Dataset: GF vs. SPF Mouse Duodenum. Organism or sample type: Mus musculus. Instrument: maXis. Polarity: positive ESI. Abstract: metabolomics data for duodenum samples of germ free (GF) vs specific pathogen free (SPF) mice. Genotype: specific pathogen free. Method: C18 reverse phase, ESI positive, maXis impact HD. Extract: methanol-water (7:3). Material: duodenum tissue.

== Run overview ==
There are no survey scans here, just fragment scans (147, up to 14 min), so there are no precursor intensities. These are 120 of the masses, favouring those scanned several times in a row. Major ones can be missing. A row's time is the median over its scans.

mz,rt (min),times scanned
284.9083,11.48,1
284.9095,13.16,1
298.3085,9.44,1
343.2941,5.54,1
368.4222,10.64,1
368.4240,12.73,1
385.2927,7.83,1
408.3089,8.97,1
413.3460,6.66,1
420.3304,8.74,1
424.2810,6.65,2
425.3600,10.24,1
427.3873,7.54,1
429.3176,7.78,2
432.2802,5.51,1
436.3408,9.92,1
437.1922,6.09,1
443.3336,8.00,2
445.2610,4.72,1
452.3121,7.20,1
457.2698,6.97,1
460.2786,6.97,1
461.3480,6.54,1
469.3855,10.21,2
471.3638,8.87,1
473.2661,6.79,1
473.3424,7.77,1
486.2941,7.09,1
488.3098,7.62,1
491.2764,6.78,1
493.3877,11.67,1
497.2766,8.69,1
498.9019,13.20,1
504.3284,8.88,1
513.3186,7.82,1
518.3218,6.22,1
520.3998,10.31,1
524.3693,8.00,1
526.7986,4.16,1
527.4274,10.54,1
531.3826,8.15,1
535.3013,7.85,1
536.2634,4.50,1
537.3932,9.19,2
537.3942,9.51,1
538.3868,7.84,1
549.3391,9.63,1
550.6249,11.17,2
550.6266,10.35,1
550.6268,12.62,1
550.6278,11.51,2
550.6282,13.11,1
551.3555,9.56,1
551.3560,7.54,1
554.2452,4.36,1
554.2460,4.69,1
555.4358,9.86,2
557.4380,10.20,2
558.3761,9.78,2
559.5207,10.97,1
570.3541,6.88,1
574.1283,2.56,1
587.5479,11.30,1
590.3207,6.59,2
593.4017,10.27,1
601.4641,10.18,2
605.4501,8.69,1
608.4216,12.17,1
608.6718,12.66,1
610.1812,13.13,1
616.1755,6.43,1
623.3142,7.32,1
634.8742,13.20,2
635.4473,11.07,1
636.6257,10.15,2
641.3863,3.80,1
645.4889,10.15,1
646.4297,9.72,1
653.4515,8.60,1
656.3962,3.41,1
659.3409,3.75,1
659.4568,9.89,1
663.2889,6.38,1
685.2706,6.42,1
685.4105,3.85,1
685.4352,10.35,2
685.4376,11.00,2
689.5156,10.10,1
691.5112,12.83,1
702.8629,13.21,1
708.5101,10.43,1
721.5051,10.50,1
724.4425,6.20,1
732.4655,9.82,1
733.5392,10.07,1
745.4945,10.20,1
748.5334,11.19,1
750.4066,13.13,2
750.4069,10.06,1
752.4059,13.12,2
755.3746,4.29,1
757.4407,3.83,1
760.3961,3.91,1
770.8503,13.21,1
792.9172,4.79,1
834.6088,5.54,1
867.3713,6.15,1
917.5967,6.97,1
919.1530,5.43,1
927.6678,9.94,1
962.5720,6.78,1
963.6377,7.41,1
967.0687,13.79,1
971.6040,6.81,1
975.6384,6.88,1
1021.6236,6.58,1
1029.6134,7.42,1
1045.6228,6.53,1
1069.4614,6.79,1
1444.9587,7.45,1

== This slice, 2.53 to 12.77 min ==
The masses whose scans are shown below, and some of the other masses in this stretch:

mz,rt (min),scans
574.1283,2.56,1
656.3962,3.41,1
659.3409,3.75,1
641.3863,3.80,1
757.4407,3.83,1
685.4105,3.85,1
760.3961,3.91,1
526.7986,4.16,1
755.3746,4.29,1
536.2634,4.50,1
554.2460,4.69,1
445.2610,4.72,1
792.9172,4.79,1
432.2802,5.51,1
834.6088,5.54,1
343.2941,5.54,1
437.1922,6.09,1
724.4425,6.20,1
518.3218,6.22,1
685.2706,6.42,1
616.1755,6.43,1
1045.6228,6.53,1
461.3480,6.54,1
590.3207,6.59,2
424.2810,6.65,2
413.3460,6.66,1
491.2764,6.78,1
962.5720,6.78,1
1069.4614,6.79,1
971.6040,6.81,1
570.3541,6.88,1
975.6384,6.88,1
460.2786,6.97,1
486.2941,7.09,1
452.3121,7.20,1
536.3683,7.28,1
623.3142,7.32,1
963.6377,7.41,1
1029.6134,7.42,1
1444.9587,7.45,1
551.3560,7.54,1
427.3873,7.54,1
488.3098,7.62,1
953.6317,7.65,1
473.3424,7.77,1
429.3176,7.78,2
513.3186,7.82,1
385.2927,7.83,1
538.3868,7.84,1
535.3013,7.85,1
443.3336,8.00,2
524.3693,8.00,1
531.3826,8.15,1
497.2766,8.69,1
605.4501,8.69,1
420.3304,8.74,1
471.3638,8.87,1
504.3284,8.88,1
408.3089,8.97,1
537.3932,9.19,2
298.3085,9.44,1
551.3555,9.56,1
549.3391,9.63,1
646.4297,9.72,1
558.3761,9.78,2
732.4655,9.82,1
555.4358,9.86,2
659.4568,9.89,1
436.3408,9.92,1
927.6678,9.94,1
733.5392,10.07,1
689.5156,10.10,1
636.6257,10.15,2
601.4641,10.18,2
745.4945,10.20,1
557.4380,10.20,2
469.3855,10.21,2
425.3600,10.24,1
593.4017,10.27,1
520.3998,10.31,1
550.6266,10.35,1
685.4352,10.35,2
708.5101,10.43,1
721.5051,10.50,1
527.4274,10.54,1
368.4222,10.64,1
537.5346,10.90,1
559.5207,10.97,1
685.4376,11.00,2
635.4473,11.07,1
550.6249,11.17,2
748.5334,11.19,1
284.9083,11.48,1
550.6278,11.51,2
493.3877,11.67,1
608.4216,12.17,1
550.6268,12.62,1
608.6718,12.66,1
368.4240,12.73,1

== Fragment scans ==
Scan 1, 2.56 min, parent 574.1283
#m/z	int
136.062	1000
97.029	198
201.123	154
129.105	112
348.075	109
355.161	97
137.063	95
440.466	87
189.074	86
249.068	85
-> C19H25N7O12P+; most likely C19H24N7O12P as [M+H]+. No structure assigned. Confidence 0.85.
Ranked candidates for C19H24N7O12P [M+H]+:
- Nc1ncnc2c1ncn2C1OC(CO)C(OP(=O)(O)OCC2OC(n3ccc(=O)[nH]c3=O)C(O)C2O)C1O 0.22
- Uridylyladenosine, Nc1ncnc2c1ncn2C1OC(COP(=O)(O)OC2C(CO)OC(n3ccc(=O)[nH]c3=O)C2O)C(O)C1O 0.18
- Nc1ncnc2c1ncn2C1OC(CO)C(O)C1OP(=O)(O)OCC1OC(n2ccc(=O)[nH]c2=O)C(O)C1O 0.09
- Nc1ncnc2c1ncn2C1OC(COP(=O)(O)OC2C(O)C(CO)OC2n2ccc(O)nc2=O)C(O)C1O 0.03
- not listed 0.48
Annotated peaks:
- 355.161: C15H23N4O6+
- 136.062: C5H6N5+
- 97.029: C5H5O2+

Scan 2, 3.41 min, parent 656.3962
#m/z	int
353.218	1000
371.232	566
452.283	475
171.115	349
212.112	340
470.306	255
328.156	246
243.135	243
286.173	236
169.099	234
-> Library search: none. Formula: undetermined.

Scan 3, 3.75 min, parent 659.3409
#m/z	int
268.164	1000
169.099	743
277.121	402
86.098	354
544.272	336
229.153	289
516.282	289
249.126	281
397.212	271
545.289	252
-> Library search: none. Formula: undetermined.

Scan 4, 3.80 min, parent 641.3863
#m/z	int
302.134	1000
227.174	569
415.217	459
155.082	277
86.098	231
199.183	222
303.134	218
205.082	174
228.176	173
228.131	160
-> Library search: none. Formula: undetermined. Small ions: 155.082 C7H11N2O2+.

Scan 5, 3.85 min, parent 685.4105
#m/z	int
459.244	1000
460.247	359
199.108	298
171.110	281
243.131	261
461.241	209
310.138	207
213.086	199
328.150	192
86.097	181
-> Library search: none. Formula: undetermined. Small ions: 86.097 C5H12N+. Commonly read as 86.097 (leucine or isoleucine immonium), though other structures fit.

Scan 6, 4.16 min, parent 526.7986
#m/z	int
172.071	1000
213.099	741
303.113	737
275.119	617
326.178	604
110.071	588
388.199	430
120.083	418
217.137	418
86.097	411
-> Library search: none. Formula: undetermined. Small ions: 172.071 C6H10N3O3+, 110.071 C5H8N3+, 86.097 C5H12N+. Commonly read as 110.071 (histidine immonium), 86.097 (leucine or isoleucine immonium), though other structures fit.

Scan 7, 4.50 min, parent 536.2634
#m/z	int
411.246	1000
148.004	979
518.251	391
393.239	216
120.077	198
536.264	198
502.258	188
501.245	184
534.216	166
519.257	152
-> C26H43NNaO7S+; most likely C26H43NO7S as [M+Na]+. No structure assigned. Confidence 0.76. Class: Steroids and steroid derivatives.
Annotated peaks:
- 536.264: C26H43NNaO7S+ precursor
- 411.246: C22H37NO4S+•
- 148.004: C2H7NNaO3S+

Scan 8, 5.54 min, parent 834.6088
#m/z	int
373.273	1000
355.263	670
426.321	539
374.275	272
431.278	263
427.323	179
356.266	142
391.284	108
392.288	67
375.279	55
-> Composition C48H84NO10+; not identified further. Confidence 0.97. Class: Steroids and steroid derivatives.
Annotated peaks:
- 431.278: C26H39O5+
- 426.321: C24H44NO5+
- 391.284: C24H39O4+
- 373.273: C24H37O3+
- 355.263: C24H35O2+

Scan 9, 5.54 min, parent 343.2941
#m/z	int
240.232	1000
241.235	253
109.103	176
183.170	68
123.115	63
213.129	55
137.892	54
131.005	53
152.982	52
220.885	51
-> Composition C19H39N2O3+; not identified further. Confidence 0.98. Class: Carboxylic acids and derivatives. This scan alone may not settle the call.
Annotated peaks:
- 240.232: C15H30NO+

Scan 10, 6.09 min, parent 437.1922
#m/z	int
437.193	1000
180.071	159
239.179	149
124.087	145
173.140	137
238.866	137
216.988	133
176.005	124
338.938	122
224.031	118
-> Best ion formula, uncertain: C24H30NaO6+. This scan alone may not settle the call.

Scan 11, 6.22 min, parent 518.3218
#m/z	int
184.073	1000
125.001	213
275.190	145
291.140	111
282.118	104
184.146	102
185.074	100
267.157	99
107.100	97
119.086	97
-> A weak lead: LPC 18:3, C26H48NO7P, [M+H]+. This scan alone may not settle the call. Confidence 0.53.
Annotated peaks:
- 184.073: C5H15NO4P+
- 125.001: C2H6O4P+
- 119.086: C9H11+

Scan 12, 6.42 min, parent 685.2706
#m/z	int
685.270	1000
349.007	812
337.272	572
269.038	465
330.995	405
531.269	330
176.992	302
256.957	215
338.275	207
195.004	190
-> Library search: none. Formula: undetermined.

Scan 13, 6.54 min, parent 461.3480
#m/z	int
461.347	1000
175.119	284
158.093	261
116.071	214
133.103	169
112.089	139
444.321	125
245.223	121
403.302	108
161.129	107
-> Probably FA 20:4 amide of arginine, C26H44N4O3, as [M+H]+.

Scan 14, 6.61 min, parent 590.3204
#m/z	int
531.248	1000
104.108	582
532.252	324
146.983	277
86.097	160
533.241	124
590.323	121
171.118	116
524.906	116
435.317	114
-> A weak lead: LPC 22:6, C30H50NO7P, [M+Na]+.

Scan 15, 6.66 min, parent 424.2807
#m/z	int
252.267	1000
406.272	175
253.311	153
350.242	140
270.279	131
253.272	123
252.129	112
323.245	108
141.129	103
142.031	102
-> A weak lead: LPE O-15:1, C20H42NO6P, [M+H]+. Confidence 0.58.
Annotated peaks:
- 406.272: C20H41NO5P+ loss of H2O
- 323.245: C19H33NO3+•
- 270.279: C17H36NO+
- 252.267: C17H34N+

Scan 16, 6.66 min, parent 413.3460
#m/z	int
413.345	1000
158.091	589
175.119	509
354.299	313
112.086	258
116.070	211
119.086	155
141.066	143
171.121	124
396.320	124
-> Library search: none. Formula: undetermined. Neutral losses: NH3 to 396.320. Small ions: 141.066 C6H9N2O2+, 119.086 C9H11+.

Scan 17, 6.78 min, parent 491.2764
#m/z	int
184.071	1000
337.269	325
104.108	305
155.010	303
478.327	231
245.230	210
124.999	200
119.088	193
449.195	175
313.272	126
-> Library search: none. Formula: undetermined.

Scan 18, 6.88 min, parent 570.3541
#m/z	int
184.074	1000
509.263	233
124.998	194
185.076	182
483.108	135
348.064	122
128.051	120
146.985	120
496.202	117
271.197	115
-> Composition C30H53NO7P+; not identified further. Some main peaks are unassigned, so the spectrum may be mixed.

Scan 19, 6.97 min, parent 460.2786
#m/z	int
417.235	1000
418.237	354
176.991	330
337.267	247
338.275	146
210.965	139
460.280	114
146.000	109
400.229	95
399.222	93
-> Best ion formula, uncertain: C21H44NNaO6P+.

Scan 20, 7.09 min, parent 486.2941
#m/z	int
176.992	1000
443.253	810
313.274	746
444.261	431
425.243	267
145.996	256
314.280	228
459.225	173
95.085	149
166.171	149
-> A weak lead: LPE O-18:2, C23H46NO6P, [M+Na]+. Confidence 0.56.
Annotated peaks:
- 443.253: C21H41NaO6P+ loss of C2H5N
- 425.243: C21H39NaO5P+ loss of C2H7NO
- 313.274: C19H37O3+
- 176.992: C3H7NaO5P+
- 95.085: C7H11+

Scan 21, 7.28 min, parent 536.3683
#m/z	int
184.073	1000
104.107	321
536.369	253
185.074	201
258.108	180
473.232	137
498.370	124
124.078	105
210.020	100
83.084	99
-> Lipid: LPC 19:1 (C27H54NO7P, [M+H]+).
Annotated peaks:
- 536.369: C27H55NO7P+ precursor
- 184.073: C5H15NO4P+
- 104.107: C5H14NO+

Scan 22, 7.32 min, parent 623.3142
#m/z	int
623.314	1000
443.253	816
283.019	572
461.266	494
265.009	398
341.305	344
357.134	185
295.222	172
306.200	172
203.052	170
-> A weak lead: LPI 18:0, C27H53O12P, [M+Na]+. This scan alone may not settle the call. Confidence 0.50.
Annotated peaks:
- 623.314: C27H53NaO12P+ precursor
- 443.253: C21H41NaO6P+
- 341.305: C21H41O3+
- 283.019: C6H13NaO9P+
- 265.009: C6H11NaO8P+
- 203.052: C6H12NaO6+

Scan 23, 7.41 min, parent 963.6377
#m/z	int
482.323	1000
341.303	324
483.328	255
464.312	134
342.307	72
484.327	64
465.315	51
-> Composition C46H97N2O14P2+; not identified further. Confidence 0.95.
Annotated peaks:
- 464.312: C23H47NO6P+

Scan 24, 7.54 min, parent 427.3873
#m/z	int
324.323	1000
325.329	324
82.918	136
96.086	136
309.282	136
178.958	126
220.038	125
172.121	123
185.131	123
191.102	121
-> Best ion formula, uncertain: C25H51N2O3+. This scan alone may not settle the call.

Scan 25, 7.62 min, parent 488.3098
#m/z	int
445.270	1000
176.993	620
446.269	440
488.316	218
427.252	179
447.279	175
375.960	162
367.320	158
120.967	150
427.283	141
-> A weak lead: LPE O-18:1, C23H48NO6P, [M+Na]+.

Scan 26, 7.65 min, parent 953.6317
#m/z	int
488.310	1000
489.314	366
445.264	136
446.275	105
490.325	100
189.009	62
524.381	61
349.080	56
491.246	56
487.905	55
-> Comes out with scan 25, and together they fit one molecule, C23H48NO6P, as [M+Na]+ there and [2M+Na]+ here. A weak lead: LPE O-18:1, C23H48NO6P, [2M+Na]+. Another ion of the same compound would help confirm this. Confidence 0.54.
Annotated peaks:
- 488.310: C23H48NNaO6P+

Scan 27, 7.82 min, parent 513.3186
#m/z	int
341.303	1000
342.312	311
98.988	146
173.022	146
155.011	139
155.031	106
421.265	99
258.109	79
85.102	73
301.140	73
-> Composition C24H50O9P+; not identified further.

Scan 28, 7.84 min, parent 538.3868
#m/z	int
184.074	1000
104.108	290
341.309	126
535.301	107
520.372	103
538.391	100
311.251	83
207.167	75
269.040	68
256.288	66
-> LPC 19:0, C27H56NO7P, [M+H]+; lysophosphatidylcholine by its class-specific fragments. The spectrum gives chain length, not branching or attachment site.
Annotated peaks:
- 538.391: C27H57NO7P+ precursor
- 341.309: C24H39N+•
- 184.074: C5H15NO4P+
- 104.108: C5H14NO+

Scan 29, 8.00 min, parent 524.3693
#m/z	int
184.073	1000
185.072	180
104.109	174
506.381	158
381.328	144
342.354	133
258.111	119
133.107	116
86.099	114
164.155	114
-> Best ion formula, uncertain: C26H55NO7P+. Confidence 0.84. Class: Glycerophospholipids.
Annotated peaks:
- 258.111: C8H21NO6P+
- 184.073: C5H15NO4P+

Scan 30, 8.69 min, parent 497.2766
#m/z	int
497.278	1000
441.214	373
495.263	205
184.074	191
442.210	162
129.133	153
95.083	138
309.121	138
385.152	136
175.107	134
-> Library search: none. Formula: undetermined. Neutral losses: C4H8 to 441.214.

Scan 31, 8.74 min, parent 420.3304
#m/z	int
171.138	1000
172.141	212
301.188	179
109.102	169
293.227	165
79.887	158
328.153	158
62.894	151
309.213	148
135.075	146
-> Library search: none. Formula: undetermined. Small ions: 171.138 C10H19O2+.

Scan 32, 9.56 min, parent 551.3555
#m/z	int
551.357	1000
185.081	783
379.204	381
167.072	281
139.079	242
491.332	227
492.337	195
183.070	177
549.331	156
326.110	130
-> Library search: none. Formula: undetermined.

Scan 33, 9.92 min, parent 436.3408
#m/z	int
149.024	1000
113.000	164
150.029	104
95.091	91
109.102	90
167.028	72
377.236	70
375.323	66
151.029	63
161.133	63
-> Best ion formula, uncertain: C26H46NO4+. This scan alone may not settle the call. Confidence 0.73.
Annotated peaks:
- 161.133: C12H17+
- 149.024: C8H5O3+
- 109.102: C8H13+

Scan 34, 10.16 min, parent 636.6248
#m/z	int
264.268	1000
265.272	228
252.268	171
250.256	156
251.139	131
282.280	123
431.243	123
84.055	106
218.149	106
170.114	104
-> Level 3: Cer 18:1;O2/23:0 | C41H81NO3 | [M+H]+. Double-bond positions are not determined.
Annotated peaks:
- 282.280: C18H36NO+
- 264.268: C18H34N+
- 252.268: C17H34N+

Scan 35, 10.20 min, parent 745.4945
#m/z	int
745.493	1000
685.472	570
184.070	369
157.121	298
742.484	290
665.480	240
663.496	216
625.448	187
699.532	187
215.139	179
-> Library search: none. Formula: undetermined. Neutral losses: C2H4O2 to 685.472.

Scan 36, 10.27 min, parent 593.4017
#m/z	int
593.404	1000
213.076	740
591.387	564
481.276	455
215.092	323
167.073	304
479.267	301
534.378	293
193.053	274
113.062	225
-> Composition C32H58NaO8+; not identified further. This scan alone may not settle the call.

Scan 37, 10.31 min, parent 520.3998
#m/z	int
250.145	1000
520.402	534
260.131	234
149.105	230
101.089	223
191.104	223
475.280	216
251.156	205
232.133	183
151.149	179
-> Best ion formula, uncertain: C31H54NO5+.

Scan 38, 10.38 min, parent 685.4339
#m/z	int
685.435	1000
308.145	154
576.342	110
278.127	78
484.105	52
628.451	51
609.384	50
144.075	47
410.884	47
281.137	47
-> Composition C42H63NaO4P+; not identified further. Another ion of the same compound would help confirm this.

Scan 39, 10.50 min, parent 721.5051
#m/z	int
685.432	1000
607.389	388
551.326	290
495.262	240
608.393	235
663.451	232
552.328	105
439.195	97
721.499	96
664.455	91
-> Best ion formula, uncertain: C44H70N2O4P+. Another ion of the same compound would help confirm this.

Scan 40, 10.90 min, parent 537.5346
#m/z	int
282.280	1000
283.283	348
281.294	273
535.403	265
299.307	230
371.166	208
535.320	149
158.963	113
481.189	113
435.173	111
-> Best ion formula, uncertain: C34H69N2O2+.

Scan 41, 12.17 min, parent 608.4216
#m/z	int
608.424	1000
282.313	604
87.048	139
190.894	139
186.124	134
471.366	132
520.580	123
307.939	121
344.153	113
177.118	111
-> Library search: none. Formula: undetermined.

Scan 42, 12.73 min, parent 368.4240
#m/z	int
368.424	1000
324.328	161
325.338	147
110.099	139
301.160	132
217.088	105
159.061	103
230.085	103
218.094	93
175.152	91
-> Best ion formula, uncertain: C25H54N+. This scan alone may not settle the call.

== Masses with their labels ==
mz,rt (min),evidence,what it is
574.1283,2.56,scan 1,probably C19H24N7O12P [M+H]+
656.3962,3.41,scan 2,unknown
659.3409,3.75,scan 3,unknown
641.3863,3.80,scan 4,unknown
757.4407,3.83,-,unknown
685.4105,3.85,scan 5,unknown
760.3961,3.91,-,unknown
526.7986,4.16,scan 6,unknown
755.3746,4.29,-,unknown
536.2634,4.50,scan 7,probably C26H43NO7S [M+Na]+
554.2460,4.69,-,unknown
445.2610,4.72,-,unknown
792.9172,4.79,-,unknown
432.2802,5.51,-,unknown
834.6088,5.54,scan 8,C48H84NO10+
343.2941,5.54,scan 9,probably C19H39N2O3+
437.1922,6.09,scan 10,tentatively C24H30NaO6+
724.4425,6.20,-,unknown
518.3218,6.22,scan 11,"tentatively LPC 18:3, C26H48NO7P [M+H]+"
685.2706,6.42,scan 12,unknown
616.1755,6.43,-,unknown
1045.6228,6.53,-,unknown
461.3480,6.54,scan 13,"likely FA 20:4 amide of arginine, C26H44N4O3 [M+H]+"
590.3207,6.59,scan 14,"tentatively LPC 22:6, C30H50NO7P [M+Na]+"
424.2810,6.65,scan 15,"tentatively LPE O-15:1, C20H42NO6P [M+H]+"
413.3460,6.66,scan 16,unknown
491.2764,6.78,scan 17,unknown
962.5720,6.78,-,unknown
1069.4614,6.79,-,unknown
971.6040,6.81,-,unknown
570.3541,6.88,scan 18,probably C30H53NO7P+ (the spectrum may be mixed)
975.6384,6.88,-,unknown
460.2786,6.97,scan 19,tentatively C21H44NNaO6P+
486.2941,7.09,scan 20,"tentatively LPE O-18:2, C23H46NO6P [M+Na]+"
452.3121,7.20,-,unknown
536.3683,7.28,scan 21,"LPC 19:1, C27H54NO7P [M+H]+"
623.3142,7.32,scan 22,"tentatively LPI 18:0, C27H53O12P [M+Na]+"
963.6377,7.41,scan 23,C46H97N2O14P2+
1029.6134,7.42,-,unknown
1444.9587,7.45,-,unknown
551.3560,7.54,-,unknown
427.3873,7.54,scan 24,tentatively C25H51N2O3+
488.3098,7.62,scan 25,"tentatively LPE O-18:1, C23H48NO6P [M+Na]+"
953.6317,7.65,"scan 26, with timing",probably [2M+Na]+ of the molecule that gives 488.3098 (tentatively LPE O-18:1)
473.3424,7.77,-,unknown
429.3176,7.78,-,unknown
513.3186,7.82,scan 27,probably C24H50O9P+
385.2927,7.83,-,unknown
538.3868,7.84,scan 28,"LPC 19:0, C27H56NO7P [M+H]+"
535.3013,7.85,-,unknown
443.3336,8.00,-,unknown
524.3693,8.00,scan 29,tentatively C26H55NO7P+
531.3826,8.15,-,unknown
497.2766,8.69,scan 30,unknown
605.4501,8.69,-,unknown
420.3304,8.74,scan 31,unknown
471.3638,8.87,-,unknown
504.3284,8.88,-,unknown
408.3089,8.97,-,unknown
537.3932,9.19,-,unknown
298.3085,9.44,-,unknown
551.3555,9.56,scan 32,unknown
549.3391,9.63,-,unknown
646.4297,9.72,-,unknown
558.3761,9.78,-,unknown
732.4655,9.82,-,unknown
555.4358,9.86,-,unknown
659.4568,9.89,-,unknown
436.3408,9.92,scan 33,tentatively C26H46NO4+
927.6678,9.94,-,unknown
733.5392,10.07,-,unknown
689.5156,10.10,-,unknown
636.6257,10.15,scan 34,"Cer 18:1;O2/23:0, C41H81NO3 [M+H]+"
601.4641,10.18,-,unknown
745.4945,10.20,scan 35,unknown
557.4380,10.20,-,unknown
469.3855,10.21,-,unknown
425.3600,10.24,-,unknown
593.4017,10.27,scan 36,probably C32H58NaO8+
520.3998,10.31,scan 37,tentatively C31H54NO5+
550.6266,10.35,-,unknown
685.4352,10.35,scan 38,probably C42H63NaO4P+
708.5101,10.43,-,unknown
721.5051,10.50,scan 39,tentatively C44H70N2O4P+
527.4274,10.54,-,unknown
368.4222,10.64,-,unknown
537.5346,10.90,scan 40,tentatively C34H69N2O2+
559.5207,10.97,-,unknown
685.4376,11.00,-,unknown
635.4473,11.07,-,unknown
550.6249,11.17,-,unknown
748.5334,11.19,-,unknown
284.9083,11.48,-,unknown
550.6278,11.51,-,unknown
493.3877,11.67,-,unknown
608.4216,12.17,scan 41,unknown
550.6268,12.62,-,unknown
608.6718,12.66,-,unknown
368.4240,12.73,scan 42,tentatively C25H54N+

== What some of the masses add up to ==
- At 7.62 min, 2 masses probably come from one molecule, tentatively LPE O-18:1 (C23H48NO6P): 488.3098 [M+Na]+ and 953.6317 [2M+Na]+.